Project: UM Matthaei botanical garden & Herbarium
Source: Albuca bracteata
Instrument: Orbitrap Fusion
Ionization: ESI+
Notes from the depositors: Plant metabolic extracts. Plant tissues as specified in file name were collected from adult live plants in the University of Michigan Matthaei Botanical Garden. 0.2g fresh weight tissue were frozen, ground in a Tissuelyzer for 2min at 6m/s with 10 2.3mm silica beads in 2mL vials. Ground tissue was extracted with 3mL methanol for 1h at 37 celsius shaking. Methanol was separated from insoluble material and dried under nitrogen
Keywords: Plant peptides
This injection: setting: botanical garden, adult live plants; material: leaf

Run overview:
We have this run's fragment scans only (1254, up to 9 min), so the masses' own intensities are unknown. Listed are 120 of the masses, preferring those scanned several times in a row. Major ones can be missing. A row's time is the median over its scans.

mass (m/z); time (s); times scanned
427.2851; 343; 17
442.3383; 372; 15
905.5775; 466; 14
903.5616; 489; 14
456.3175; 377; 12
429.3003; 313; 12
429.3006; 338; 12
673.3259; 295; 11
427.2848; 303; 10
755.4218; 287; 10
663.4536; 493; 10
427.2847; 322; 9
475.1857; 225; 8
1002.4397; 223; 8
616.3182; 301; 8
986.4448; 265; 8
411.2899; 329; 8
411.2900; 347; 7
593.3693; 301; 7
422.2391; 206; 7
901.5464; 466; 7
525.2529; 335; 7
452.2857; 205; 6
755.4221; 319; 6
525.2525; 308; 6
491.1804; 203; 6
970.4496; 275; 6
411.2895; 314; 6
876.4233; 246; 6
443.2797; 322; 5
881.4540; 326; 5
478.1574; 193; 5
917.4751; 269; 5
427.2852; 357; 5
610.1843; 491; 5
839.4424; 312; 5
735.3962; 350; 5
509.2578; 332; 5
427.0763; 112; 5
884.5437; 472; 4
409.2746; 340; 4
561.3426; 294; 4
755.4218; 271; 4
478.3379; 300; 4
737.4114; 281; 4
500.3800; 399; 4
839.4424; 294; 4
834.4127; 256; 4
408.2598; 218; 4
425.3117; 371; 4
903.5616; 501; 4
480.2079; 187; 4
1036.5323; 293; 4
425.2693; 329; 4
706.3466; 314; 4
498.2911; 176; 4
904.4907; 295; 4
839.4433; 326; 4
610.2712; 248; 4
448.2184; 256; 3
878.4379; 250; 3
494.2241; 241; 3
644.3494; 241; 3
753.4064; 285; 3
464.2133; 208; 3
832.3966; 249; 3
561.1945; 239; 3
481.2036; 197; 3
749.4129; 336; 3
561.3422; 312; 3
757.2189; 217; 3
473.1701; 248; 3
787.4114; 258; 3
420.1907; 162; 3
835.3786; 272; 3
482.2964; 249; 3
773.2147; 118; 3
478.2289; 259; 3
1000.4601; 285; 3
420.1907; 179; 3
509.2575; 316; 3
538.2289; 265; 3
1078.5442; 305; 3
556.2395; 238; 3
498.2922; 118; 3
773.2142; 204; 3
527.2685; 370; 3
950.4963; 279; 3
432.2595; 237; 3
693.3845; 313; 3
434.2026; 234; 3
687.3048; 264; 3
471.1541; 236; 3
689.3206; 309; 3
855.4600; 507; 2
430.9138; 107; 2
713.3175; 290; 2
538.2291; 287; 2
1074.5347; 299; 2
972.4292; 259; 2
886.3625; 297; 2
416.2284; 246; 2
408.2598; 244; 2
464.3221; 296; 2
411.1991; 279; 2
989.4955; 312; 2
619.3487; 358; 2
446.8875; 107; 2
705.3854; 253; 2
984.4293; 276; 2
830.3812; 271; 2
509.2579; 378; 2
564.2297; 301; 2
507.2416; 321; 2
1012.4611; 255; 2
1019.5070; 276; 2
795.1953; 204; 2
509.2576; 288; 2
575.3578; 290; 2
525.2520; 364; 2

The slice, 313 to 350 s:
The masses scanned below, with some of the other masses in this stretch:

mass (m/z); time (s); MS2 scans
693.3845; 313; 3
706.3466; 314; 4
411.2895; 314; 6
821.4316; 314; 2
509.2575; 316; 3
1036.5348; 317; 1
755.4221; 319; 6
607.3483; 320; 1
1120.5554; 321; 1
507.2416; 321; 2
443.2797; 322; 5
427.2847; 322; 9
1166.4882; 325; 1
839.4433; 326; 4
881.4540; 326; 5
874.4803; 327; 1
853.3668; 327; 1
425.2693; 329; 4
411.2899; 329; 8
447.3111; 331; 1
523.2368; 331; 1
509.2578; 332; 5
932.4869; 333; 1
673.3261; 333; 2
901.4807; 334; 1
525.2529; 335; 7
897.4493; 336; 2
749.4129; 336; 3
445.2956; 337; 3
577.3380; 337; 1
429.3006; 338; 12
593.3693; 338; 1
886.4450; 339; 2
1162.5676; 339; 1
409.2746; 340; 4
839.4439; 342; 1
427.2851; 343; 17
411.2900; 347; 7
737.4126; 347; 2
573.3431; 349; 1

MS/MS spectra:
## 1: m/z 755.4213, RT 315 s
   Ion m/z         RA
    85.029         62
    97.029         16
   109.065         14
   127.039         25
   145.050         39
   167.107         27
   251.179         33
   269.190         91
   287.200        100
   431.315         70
Likely formula C39H62O14 ([M+H]+, ion C39H63O14+).
Peak assignments:
- 85.029 = C4H5O2+
- 97.029 = C5H5O2+
- 109.065 = C7H9O+
- 127.039 = C6H7O3+
- 145.050 = C6H9O4+
- 167.107 = C10H15O2+
- 251.179 = C19H23+
- 269.190 = C19H25O+
- 287.200 = C19H27O2+
- 431.315 = C27H43O4+
Candidates for C39H62O14 [M+H]+, with the chance of each:
- Pamaqueside, CC1CCC2(OC1)OC1CC3C4CCC5CC(OC6OC(CO)C(OC7OC(CO)C(O)C(O)C7O)C(O)C6O)CCC5(C)C4C(=O)CC3(C)C1C2C, p=0.42
- none of these, p=0.58

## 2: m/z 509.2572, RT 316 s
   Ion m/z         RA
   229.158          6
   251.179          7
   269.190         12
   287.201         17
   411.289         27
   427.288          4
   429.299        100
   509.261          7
Likely formula C27H40O7S ([M+H]+, ion C27H41O7S+).
Peak assignments:
- 229.158 = C16H21O+
- 251.179 = C19H23+
- 269.190 = C19H25O+
- 287.201 = C19H27O2+
- 411.289 = C27H39O3+ (loss of H2O4S)
- 429.299 = C27H41O4+ (loss of SO3)
- 509.261 = precursor
Candidates for C27H40O7S [M+H]+, with the chance of each:
- C=C1CCC2(OC1)OC1CC3C4CC=C5CC(O)CC(OS(=O)(=O)O)C5(C)C4CCC3(C)C1C2C (in silico), p=0.09
- C=C1CCC2(OC1)OC1CC3C4CC=C5CC(OS(=O)(=O)O)CC(O)C5(C)C4CCC3(C)C1C2C (in silico), p=0.04
- none of these, p=0.87

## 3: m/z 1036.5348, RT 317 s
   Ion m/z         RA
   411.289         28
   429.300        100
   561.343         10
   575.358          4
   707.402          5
[M+NH4]+ of C49H78O22; a weak lead is C=C(CCC1(O)OC2CC3C4CC=C5CC(O)CC(OC6OCC(O)C(OC7OCC(O)C(O)C7O)C6OC6OC(C)C(O)C(O)C6O)C5(C)C4CCC3(C)C2C1C)COC1OC(CO)C(O)C(O)C1O or something close to it.
Peak assignments:
- 411.289 = C27H39O3+
- 429.300 = C27H41O4+
- 575.358 = C33H51O8+
- 707.402 = C38H59O12+

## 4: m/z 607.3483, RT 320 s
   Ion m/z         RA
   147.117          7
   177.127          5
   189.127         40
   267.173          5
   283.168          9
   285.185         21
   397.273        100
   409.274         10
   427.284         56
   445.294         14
Best ion formula, uncertain: C33H51O10+.
Peak assignments:
- 147.117 = C11H15+
- 177.127 = C12H17O+
- 189.127 = C13H17O+
- 283.168 = C19H23O2+
- 285.185 = C19H25O2+
- 397.273 = C26H37O3+
- 409.274 = C27H37O3+
- 427.284 = C27H39O4+
- 445.294 = C27H41O5+

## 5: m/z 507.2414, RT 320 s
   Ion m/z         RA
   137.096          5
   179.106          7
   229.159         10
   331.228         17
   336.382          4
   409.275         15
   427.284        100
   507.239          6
Likely formula C27H38O7S ([M+H]+, ion C27H39O7S+).
Peak assignments:
- 137.096 = C9H13O+
- 179.106 = C11H15O2+
- 229.159 = C16H21O+
- 331.228 = C21H31O3+
- 409.275 = C27H37O3+ (loss of H2O4S)
- 427.284 = C27H39O4+ (loss of SO3)
- 507.239 = precursor

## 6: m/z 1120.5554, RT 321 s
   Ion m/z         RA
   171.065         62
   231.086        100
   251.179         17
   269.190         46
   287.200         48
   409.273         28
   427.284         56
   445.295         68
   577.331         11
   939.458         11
Best ion formula, uncertain: C53H86NO24+.
Peak assignments:
- 171.065 = C8H11O4+
- 231.086 = C10H15O6+
- 251.179 = C19H23+
- 269.190 = C19H25O+
- 287.200 = C19H27O2+
- 409.273 = C27H37O3+
- 427.284 = C27H39O4+
- 445.295 = C27H41O5+
- 939.458 = C47H71O19+
Candidates for C53H82O24 [M+NH4]+, with the chance of each:
- Celosin I, CC1OC(OC(=O)C23CCC(C)(C)CC2C2=CCC4C5(C)CC(O)C(OC6OC(C(=O)O)C(O)C(O)C6O)C(C)(C(=O)O)C5CCC4(C)C2(C)CC3)C(OC2OC(C)C(OC3OCC(O)C(O)C3O)C(O)C2O)C(O)C1O, p=0.14
- none of these, p=0.86

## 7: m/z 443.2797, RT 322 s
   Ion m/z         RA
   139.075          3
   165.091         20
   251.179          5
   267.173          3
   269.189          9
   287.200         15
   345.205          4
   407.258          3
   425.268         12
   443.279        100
The ion is C27H39O5+.
Peak assignments:
- 139.075 = C8H11O2+
- 165.091 = C10H13O2+
- 251.179 = C19H23+
- 269.189 = C19H25O+
- 287.200 = C19H27O2+
- 345.205 = C21H29O4+ (loss of C6H10O)
- 407.258 = C27H35O3+ (loss of 2 H2O)
- 425.268 = C27H37O4+ (loss of H2O)
- 443.279 = precursor

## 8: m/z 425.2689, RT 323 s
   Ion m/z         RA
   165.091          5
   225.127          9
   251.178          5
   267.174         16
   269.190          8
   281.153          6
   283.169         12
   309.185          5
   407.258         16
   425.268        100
Best ion formula, uncertain: C27H37O4+. This scan alone may not settle the call.
Peak assignments:
- 165.091 = C10H13O2+
- 225.127 = C16H17O+
- 267.174 = C19H23O+
- 269.190 = C19H25O+
- 281.153 = C19H21O2+
- 283.169 = C19H23O2+
- 309.185 = C21H25O2+
- 407.258 = C27H35O3+ (loss of H2O)
- 425.268 = precursor

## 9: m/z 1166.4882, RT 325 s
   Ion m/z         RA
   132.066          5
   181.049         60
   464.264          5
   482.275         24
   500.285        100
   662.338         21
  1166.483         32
Likely formula C26H38O14 ([2M+NH4]+, ion C52H80NO28+). Another ion of the same compound would help confirm this.
Peak assignments:
- 132.066 = C5H10NO3+
- 181.049 = C9H9O4+
- 464.264 = C25H38NO7+
- 482.275 = C25H40NO8+
- 500.285 = C25H42NO9+
- 662.338 = C31H52NO14+
- 1166.483 = precursor

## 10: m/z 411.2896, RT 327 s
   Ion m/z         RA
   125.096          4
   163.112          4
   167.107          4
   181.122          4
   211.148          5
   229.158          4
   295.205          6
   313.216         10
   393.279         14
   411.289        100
The ion is C27H39O3+.
Peak assignments:
- 125.096 = C8H13O+
- 163.112 = C11H15O+
- 167.107 = C10H15O2+
- 181.122 = C11H17O2+
- 211.148 = C16H19+
- 229.158 = C16H21O+
- 295.205 = C21H27O+
- 313.216 = C21H29O2+ (loss of C6H10O)
- 393.279 = C27H37O2+ (loss of H2O)
- 411.289 = precursor

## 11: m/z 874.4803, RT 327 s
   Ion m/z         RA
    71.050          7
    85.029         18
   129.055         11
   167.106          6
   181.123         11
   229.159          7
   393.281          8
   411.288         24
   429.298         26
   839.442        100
Likely formula C43H68O17 ([M+NH4]+, ion C43H72NO17+).
Peak assignments:
- 71.050 = C4H7O+
- 85.029 = C4H5O2+
- 129.055 = C6H9O3+
- 167.106 = C10H15O2+
- 181.123 = C11H17O2+
- 229.159 = C16H21O+
- 411.288 = C27H39O3+
- 429.298 = C27H41O4+
- 839.442 = C43H67O16+ (loss of H2O + NH3)
Candidates for C43H68O17 [M+NH4]+, with the chance of each:
- CC1COC2(CC1O)OC1CC3C4CC=C5CC(O)CC(OC6OCC(O)C(OC7OCC(O)C(O)C7O)C6OC6OC(C)C(O)C(O)C6O)C5(C)C4CCC3(C)C1C2C, p=0.32
- CC1OC(OC2C(O)C(C)OC(OC3C(CO)OC(OC4CCC5C(=CCC6C5CCC5(C)C6CC6OC7(CCCCO7)C(C)C65O)C4)C(O)C3O)C2O)C(O)C(O)C1O, p=0.05
- none of these, p=0.63

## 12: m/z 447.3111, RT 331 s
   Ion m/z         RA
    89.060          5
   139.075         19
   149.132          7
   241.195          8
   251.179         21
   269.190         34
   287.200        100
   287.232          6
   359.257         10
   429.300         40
[M+H]+ of C27H42O5; a weak lead is 27-Hydroxyruscogenin, CC1C2C(CC3C4CC=C5CC(O)CC(O)C5(C)C4CCC32C)OC12CCC(CO)CO2 or something close to it.
Peak assignments:
- 139.075 = C8H11O2+
- 149.132 = C11H17+
- 241.195 = C18H25+
- 269.190 = C19H25O+
- 287.200 = C19H27O2+
- 359.257 = C23H35O3+ (loss of C4H8O2)
- 429.300 = C27H41O4+ (loss of H2O)

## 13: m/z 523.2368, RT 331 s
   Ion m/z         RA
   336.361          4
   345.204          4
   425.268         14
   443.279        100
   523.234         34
Best ion formula, uncertain: C27H39O8S+.
Peak assignments:
- 425.268 = C27H37O4+ (loss of H2O4S)
- 443.279 = C27H39O5+ (loss of SO3)
- 523.234 = precursor

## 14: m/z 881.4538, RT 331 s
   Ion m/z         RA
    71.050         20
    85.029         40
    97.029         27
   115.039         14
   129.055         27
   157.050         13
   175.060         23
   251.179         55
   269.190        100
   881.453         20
Best ion formula, uncertain: C45H69O17+.
Peak assignments:
- 71.050 = C4H7O+
- 85.029 = C4H5O2+
- 97.029 = C5H5O2+
- 115.039 = C5H7O3+
- 129.055 = C6H9O3+
- 157.050 = C7H9O4+
- 175.060 = C7H11O5+
- 251.179 = C19H23+
- 269.190 = C19H25O+
- 881.453 = precursor

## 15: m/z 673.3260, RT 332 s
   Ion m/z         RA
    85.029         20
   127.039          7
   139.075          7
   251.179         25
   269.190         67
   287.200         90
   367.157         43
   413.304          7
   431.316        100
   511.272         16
Likely formula C33H52O12S ([M+H]+, ion C33H53O12S+).
Peak assignments:
- 85.029 = C4H5O2+
- 127.039 = C6H7O3+
- 139.075 = C8H11O2+
- 251.179 = C19H23+
- 269.190 = C19H25O+
- 287.200 = C19H27O2+
- 367.157 = C19H27O5S+
- 413.304 = C27H41O3+
- 431.316 = C27H43O4+
- 511.272 = C27H43O7S+

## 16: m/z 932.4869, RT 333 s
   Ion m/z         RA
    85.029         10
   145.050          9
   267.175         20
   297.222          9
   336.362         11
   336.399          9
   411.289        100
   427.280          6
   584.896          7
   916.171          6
Best ion formula, uncertain: C45H74NO19+.
Peak assignments:
- 85.029 = C4H5O2+
- 145.050 = C6H9O4+
- 267.175 = C19H23O+
- 297.222 = C21H29O+
- 336.362 = C23H46N+
- 411.289 = C27H39O3+

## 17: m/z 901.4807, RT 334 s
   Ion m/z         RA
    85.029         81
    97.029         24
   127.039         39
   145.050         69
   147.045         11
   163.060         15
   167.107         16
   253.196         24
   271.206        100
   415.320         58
Likely formula C45H74O19 ([M+H-H2O]+, ion C45H73O18+). Class: Steroids and steroid derivatives.
Peak assignments:
- 85.029 = C4H5O2+
- 97.029 = C5H5O2+
- 127.039 = C6H7O3+
- 145.050 = C6H9O4+
- 147.045 = C9H7O2+
- 163.060 = C6H11O5+
- 167.107 = C10H15O2+
- 253.196 = C19H25+
- 271.206 = C19H27O+
- 415.320 = C27H43O3+
Candidates for C45H74O19 [M+H-H2O]+, with the chance of each:
- Melongoside O, CC(CCC1(O)OC2CC3C4CC=C5CC(OC6OC(CO)C(O)C(OC7OC(CO)C(O)C(O)C7O)C6O)CCC5(C)C4CCC3(C)C2C1C)COC1OC(CO)C(O)C(O)C1O, p=0.17
- CC(CO)CCC1(O)OC2CC3C4CC=C5CC(OC6OC(CO)C(OC7OC(CO)C(O)C(O)C7OC7OC(CO)C(O)C(O)C7O)C(O)C6O)CCC5(C)C4CCC3(C)C2C1C, p=0.10
- CC(CCC1(O)OC2CC3C4CC=C5CC(OC6OC(CO)C(OC7OC(CO)C(O)C(O)C7O)C(O)C6O)CCC5(C)C4CCC3(C)C2C1C)COC1OC(CO)C(O)C(O)C1O, p=0.07
- CC(CCC1(O)OC2CC3C4CC=C5CC(OC6OC(CO)C(O)C(O)C6OC6OC(CO)C(O)C(O)C6O)CCC5(C)C4CCC3(C)C2C1C)COC1OC(CO)C(O)C(O)C1O, p=0.06
- none of these, p=0.60

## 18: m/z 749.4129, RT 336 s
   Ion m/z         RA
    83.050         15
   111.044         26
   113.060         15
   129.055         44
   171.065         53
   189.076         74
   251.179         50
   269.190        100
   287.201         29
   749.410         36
[M+H]+ of C40H60O13; a weak lead is C=C1CCC2(OC1)OC1CC3C4CC=C5CC(O)CC(OC6OCC(O)C(O)C6OC6OC(C)C(O)C(OC(C)=O)C6O)C5(C)C4CCC3(C)C1C2C or something close to it.
Peak assignments:
- 83.050 = C5H7O+
- 111.044 = C6H7O2+
- 113.060 = C6H9O2+
- 129.055 = C6H9O3+
- 171.065 = C8H11O4+
- 189.076 = C8H13O5+
- 251.179 = C19H23+
- 269.190 = C19H25O+
- 287.201 = C19H27O2+
- 749.410 = precursor
Candidates for C40H60O13 [M+H]+, with the chance of each:
- C=C1CCC2(OC1)OC1CC3C4CC=C5CC(O)CC(OC6OCC(O)C(O)C6OC6OC(C)C(O)C(OC(C)=O)C6O)C5(C)C4CCC3(C)C1C2C, p=0.18
- none of these, p=0.82

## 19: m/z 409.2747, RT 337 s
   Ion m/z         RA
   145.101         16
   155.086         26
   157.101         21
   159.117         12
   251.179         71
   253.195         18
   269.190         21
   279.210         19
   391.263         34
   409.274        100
The ion is C27H37O3+.
Peak assignments:
- 145.101 = C11H13+
- 155.086 = C12H11+
- 157.101 = C12H13+
- 159.117 = C12H15+
- 251.179 = C19H23+
- 253.195 = C19H25+
- 269.190 = C19H25O+
- 279.210 = C21H27+
- 391.263 = C27H35O2+ (loss of H2O)
- 409.274 = precursor

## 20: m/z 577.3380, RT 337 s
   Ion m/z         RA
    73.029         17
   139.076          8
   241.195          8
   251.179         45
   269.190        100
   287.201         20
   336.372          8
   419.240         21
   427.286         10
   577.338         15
The ion is C32H49O9+.
Peak assignments:
- 73.029 = C3H5O2+
- 139.076 = C8H11O2+
- 241.195 = C18H25+
- 251.179 = C19H23+
- 269.190 = C19H25O+
- 287.201 = C19H27O2+
- 427.286 = C27H39O4+
- 577.338 = precursor

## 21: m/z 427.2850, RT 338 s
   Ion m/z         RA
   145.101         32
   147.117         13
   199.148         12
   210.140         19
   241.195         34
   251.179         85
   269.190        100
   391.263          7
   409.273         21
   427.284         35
The ion is C27H39O4+.
Peak assignments:
- 145.101 = C11H13+
- 147.117 = C11H15+
- 199.148 = C15H19+
- 210.140 = C16H18+•
- 241.195 = C18H25+
- 251.179 = C19H23+
- 269.190 = C19H25O+
- 391.263 = C27H35O2+ (loss of 2 H2O)
- 409.273 = C27H37O3+ (loss of H2O)
- 427.284 = precursor

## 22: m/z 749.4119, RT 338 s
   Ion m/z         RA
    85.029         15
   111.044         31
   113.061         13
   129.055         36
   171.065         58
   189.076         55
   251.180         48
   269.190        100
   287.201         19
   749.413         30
The ion is C40H61O13+. Class: Steroids and steroid derivatives.
Peak assignments:
- 85.029 = C4H5O2+
- 111.044 = C6H7O2+
- 113.061 = C6H9O2+
- 129.055 = C6H9O3+
- 171.065 = C8H11O4+
- 189.076 = C8H13O5+
- 251.180 = C19H23+
- 269.190 = C19H25O+
- 287.201 = C19H27O2+
- 749.413 = precursor

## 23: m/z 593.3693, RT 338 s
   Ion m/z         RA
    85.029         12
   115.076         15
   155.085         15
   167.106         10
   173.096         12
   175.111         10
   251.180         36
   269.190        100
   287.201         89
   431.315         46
Likely formula C33H52O9 ([M+H]+, ion C33H53O9+).
Peak assignments:
- 85.029 = C4H5O2+
- 115.076 = C6H11O2+
- 155.085 = C12H11+
- 167.106 = C10H15O2+
- 173.096 = C12H13O+
- 175.111 = C12H15O+
- 251.180 = C19H23+
- 269.190 = C19H25O+
- 287.201 = C19H27O2+
- 431.315 = C27H43O4+

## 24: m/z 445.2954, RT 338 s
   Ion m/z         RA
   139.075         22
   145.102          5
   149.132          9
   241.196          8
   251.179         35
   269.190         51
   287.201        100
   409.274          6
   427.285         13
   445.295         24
The ion is C27H41O5+. Class: Steroids and steroid derivatives.
Peak assignments:
- 139.075 = C8H11O2+
- 145.102 = C11H13+
- 149.132 = C11H17+
- 241.196 = C18H25+
- 251.179 = C19H23+
- 269.190 = C19H25O+
- 287.201 = C19H27O2+
- 409.274 = C27H37O3+ (loss of 2 H2O)
- 427.285 = C27H39O4+ (loss of H2O)
- 445.295 = precursor

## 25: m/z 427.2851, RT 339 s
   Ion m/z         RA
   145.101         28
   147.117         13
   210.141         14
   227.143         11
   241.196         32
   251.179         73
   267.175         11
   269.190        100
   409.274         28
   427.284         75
The ion is C27H39O4+.
Peak assignments:
- 145.101 = C11H13+
- 147.117 = C11H15+
- 210.141 = C16H18+•
- 227.143 = C16H19O+
- 241.196 = C18H25+
- 251.179 = C19H23+
- 267.175 = C19H23O+
- 269.190 = C19H25O+
- 409.274 = C27H37O3+ (loss of H2O)
- 427.284 = precursor

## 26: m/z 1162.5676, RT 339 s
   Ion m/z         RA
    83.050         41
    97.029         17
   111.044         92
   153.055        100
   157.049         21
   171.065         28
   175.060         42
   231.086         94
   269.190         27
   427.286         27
Best ion formula, uncertain: C55H88NO25+. Another ion of the same compound would help confirm this.
Peak assignments:
- 83.050 = C5H7O+
- 97.029 = C5H5O2+
- 111.044 = C6H7O2+
- 153.055 = C8H9O3+
- 157.049 = C7H9O4+
- 171.065 = C8H11O4+
- 175.060 = C7H11O5+
- 231.086 = C10H15O6+
- 269.190 = C19H25O+
- 427.286 = C27H39O4+

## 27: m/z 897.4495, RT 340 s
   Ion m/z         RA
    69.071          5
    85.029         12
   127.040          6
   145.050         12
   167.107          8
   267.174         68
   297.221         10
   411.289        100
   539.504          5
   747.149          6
Best ion formula, uncertain: C45H69O18+. Another ion of the same compound would help confirm this.
Peak assignments:
- 69.071 = C5H9+
- 85.029 = C4H5O2+
- 127.040 = C6H7O3+
- 145.050 = C6H9O4+
- 167.107 = C10H15O2+
- 267.174 = C19H23O+
- 297.221 = C21H29O+
- 411.289 = C27H39O3+

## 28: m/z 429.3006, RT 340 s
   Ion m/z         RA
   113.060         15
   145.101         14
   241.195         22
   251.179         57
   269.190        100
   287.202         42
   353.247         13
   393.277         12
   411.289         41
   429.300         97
The ion is C27H41O4+.
Peak assignments:
- 113.060 = C6H9O2+
- 145.101 = C11H13+
- 241.195 = C18H25+
- 251.179 = C19H23+
- 269.190 = C19H25O+
- 287.202 = C19H27O2+
- 353.247 = C24H33O2+ (loss of C3H8O2)
- 393.277 = C27H37O2+ (loss of 2 H2O)
- 411.289 = C27H39O3+ (loss of H2O)
- 429.300 = precursor

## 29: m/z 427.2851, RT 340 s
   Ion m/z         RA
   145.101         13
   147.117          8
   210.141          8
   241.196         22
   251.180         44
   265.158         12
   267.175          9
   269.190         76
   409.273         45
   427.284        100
The ion is C27H39O4+.
Peak assignments:
- 145.101 = C11H13+
- 147.117 = C11H15+
- 210.141 = C16H18+•
- 241.196 = C18H25+
- 251.180 = C19H23+
- 265.158 = C19H21O+
- 267.175 = C19H23O+
- 269.190 = C19H25O+
- 409.273 = C27H37O3+ (loss of H2O)
- 427.284 = precursor

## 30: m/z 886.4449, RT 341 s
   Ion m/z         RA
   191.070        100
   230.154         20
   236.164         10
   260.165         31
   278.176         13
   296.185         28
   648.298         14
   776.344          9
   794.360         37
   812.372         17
Best ion formula, uncertain: C43H68NO18+. This scan alone may not settle the call.
Peak assignments:
- 191.070 = C11H11O3+
- 230.154 = C15H20NO+
- 236.164 = C14H22NO2+
- 260.165 = C16H22NO2+
- 278.176 = C16H24NO3+
- 296.185 = C16H26NO4+
- 648.298 = C30H48O15+•
- 812.372 = C39H58NO17+ (loss of C4H10O)

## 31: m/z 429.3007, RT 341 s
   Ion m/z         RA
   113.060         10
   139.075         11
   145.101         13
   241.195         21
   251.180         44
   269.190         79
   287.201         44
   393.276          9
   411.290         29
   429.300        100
The ion is C27H41O4+.
Peak assignments:
- 113.060 = C6H9O2+
- 139.075 = C8H11O2+
- 145.101 = C11H13+
- 241.195 = C18H25+
- 251.180 = C19H23+
- 269.190 = C19H25O+
- 287.201 = C19H27O2+
- 411.290 = C27H39O3+ (loss of H2O)
- 429.300 = precursor

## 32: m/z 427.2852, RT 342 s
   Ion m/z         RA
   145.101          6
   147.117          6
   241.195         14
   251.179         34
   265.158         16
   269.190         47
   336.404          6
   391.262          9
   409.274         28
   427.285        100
The ion is C27H39O4+.
Peak assignments:
- 145.101 = C11H13+
- 147.117 = C11H15+
- 241.195 = C18H25+
- 251.179 = C19H23+
- 265.158 = C19H21O+
- 269.190 = C19H25O+
- 391.262 = C27H35O2+ (loss of 2 H2O)
- 409.274 = C27H37O3+ (loss of H2O)
- 427.285 = precursor

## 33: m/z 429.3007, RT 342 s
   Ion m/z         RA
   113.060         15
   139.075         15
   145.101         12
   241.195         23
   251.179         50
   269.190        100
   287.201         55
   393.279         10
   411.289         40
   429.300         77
The ion is C27H41O4+.
Peak assignments:
- 113.060 = C6H9O2+
- 139.075 = C8H11O2+
- 145.101 = C11H13+
- 241.195 = C18H25+
- 251.179 = C19H23+
- 269.190 = C19H25O+
- 287.201 = C19H27O2+
- 393.279 = C27H37O2+ (loss of 2 H2O)
- 411.289 = C27H39O3+ (loss of H2O)
- 429.300 = precursor

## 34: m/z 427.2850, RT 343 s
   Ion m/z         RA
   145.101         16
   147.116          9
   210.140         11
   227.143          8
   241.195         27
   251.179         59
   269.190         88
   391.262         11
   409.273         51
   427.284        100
The ion is C27H39O4+.
Peak assignments:
- 145.101 = C11H13+
- 147.116 = C11H15+
- 210.140 = C16H18+•
- 227.143 = C16H19O+
- 241.195 = C18H25+
- 251.179 = C19H23+
- 269.190 = C19H25O+
- 391.262 = C27H35O2+ (loss of 2 H2O)
- 409.273 = C27H37O3+ (loss of H2O)
- 427.284 = precursor

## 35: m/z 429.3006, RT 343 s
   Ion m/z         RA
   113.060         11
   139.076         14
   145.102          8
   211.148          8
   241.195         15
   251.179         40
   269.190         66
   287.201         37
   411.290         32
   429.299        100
The ion is C27H41O4+.
Peak assignments:
- 113.060 = C6H9O2+
- 139.076 = C8H11O2+
- 145.102 = C11H13+
- 211.148 = C16H19+
- 241.195 = C18H25+
- 251.179 = C19H23+
- 269.190 = C19H25O+
- 287.201 = C19H27O2+
- 411.290 = C27H39O3+ (loss of H2O)
- 429.299 = precursor

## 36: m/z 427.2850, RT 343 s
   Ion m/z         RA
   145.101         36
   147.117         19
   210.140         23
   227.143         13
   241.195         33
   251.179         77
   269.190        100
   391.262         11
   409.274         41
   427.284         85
The ion is C27H39O4+.
Peak assignments:
- 145.101 = C11H13+
- 147.117 = C11H15+
- 210.140 = C16H18+•
- 227.143 = C16H19O+
- 241.195 = C18H25+
- 251.179 = C19H23+
- 269.190 = C19H25O+
- 391.262 = C27H35O2+ (loss of 2 H2O)
- 409.274 = C27H37O3+ (loss of H2O)
- 427.284 = precursor

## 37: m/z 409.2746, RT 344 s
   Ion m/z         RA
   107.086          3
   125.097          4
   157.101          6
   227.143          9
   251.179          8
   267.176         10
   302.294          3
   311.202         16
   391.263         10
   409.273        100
Best ion formula, uncertain: C27H37O3+.
Peak assignments:
- 107.086 = C8H11+
- 125.097 = C8H13O+
- 157.101 = C12H13+
- 227.143 = C16H19O+
- 251.179 = C19H23+
- 267.176 = C19H23O+
- 311.202 = C21H27O2+ (loss of C6H10O)
- 391.263 = C27H35O2+ (loss of H2O)
- 409.273 = precursor

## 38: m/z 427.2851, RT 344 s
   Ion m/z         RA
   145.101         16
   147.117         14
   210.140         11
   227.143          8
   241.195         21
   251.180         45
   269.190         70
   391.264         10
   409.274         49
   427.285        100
The ion is C27H39O4+.
Peak assignments:
- 145.101 = C11H13+
- 147.117 = C11H15+
- 210.140 = C16H18+•
- 227.143 = C16H19O+
- 241.195 = C18H25+
- 251.180 = C19H23+
- 269.190 = C19H25O+
- 391.264 = C27H35O2+ (loss of 2 H2O)
- 409.274 = C27H37O3+ (loss of H2O)
- 427.285 = precursor

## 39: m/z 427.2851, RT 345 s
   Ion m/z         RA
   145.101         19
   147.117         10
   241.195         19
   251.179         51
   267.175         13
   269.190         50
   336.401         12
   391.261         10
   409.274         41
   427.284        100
The ion is C27H39O4+.
Peak assignments:
- 145.101 = C11H13+
- 147.117 = C11H15+
- 241.195 = C18H25+
- 251.179 = C19H23+
- 267.175 = C19H23O+
- 269.190 = C19H25O+
- 391.261 = C27H35O2+ (loss of 2 H2O)
- 409.274 = C27H37O3+ (loss of H2O)
- 427.284 = precursor

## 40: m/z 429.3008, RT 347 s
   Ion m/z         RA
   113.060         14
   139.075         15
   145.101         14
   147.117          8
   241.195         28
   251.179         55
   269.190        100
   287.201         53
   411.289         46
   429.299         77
The ion is C27H41O4+.
Peak assignments:
- 113.060 = C6H9O2+
- 139.075 = C8H11O2+
- 145.101 = C11H13+
- 147.117 = C11H15+
- 241.195 = C18H25+
- 251.179 = C19H23+
- 269.190 = C19H25O+
- 287.201 = C19H27O2+
- 411.289 = C27H39O3+ (loss of H2O)
- 429.299 = precursor

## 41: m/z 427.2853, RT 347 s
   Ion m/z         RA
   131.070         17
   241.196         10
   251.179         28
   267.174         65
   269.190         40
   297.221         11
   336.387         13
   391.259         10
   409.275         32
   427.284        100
Best ion formula, uncertain: C27H39O4+.
Peak assignments:
- 131.070 = C6H11O3+
- 241.196 = C18H25+
- 251.179 = C19H23+
- 267.174 = C19H23O+
- 269.190 = C19H25O+
- 297.221 = C21H29O+
- 409.275 = C27H37O3+ (loss of H2O)
- 427.284 = precursor

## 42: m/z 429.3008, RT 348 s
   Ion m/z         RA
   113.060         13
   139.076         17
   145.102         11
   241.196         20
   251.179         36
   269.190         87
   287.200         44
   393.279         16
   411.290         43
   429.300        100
The ion is C27H41O4+.
Peak assignments:
- 113.060 = C6H9O2+
- 139.076 = C8H11O2+
- 145.102 = C11H13+
- 241.196 = C18H25+
- 251.179 = C19H23+
- 269.190 = C19H25O+
- 287.200 = C19H27O2+
- 393.279 = C27H37O2+ (loss of 2 H2O)
- 411.290 = C27H39O3+ (loss of H2O)
- 429.300 = precursor

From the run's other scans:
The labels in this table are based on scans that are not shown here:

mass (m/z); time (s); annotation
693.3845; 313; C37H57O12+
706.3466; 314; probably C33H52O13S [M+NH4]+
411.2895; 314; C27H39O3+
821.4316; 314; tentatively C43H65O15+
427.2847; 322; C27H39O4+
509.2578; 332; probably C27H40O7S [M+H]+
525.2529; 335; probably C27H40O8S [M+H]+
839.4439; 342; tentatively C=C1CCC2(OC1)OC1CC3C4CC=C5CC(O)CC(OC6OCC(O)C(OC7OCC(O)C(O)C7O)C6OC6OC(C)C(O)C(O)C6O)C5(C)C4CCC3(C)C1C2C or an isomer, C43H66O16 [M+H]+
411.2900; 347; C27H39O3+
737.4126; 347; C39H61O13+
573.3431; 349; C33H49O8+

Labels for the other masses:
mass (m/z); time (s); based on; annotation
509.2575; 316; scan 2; probably C27H40O7S [M+H]+
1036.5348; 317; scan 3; tentatively C=C(CCC1(O)OC2CC3C4CC=C5CC(O)CC(OC6OCC(O)C(OC7OCC(O)C(O)C7O)C6OC6OC(C)C(O)C(O)C6O)C5(C)C4CCC3(C)C2C1C)COC1OC(CO)C(O)C(O)C1O or an isomer, C49H78O22 [M+NH4]+
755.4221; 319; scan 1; probably C39H62O14 [M+H]+
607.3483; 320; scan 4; tentatively C33H51O10+
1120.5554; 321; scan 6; tentatively C53H86NO24+
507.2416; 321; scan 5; probably C27H38O7S [M+H]+
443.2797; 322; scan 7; C27H39O5+
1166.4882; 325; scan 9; probably C26H38O14 [2M+NH4]+
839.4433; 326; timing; probably [M+H-H2O]+ of the molecule that gives 874.4803 (C43H68O17)
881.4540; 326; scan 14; tentatively C45H69O17+
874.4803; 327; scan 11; probably C43H68O17 [M+NH4]+
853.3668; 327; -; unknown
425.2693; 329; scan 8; tentatively C27H37O4+
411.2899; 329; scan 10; C27H39O3+
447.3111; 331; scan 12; tentatively 27-Hydroxyruscogenin or an isomer, C27H42O5 [M+H]+
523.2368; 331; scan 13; tentatively C27H39O8S+
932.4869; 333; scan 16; tentatively C45H74NO19+
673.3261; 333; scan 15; probably C33H52O12S [M+H]+
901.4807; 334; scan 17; probably C45H74O19 [M+H-H2O]+
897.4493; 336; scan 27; tentatively C45H69O18+
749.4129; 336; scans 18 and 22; tentatively C=C1CCC2(OC1)OC1CC3C4CC=C5CC(O)CC(OC6OCC(O)C(O)C6OC6OC(C)C(O)C(OC(C)=O)C6O)C5(C)C4CCC3(C)C1C2C or an isomer, C40H60O13 [M+H]+
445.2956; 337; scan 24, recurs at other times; C27H41O5+ (perhaps background, or a peak's tail)
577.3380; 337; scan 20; C32H49O9+
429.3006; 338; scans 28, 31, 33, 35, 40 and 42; C27H41O4+
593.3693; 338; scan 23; probably C33H52O9 [M+H]+
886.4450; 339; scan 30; tentatively C43H68NO18+
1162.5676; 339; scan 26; tentatively C55H88NO25+
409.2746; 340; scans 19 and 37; C27H37O3+
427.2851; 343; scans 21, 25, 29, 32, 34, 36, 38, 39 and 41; C27H39O4+

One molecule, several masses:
- At 327 s, 2 masses probably come from one molecule, C43H68O17: 874.4803 [M+NH4]+ and 839.4433 [M+H-H2O]+.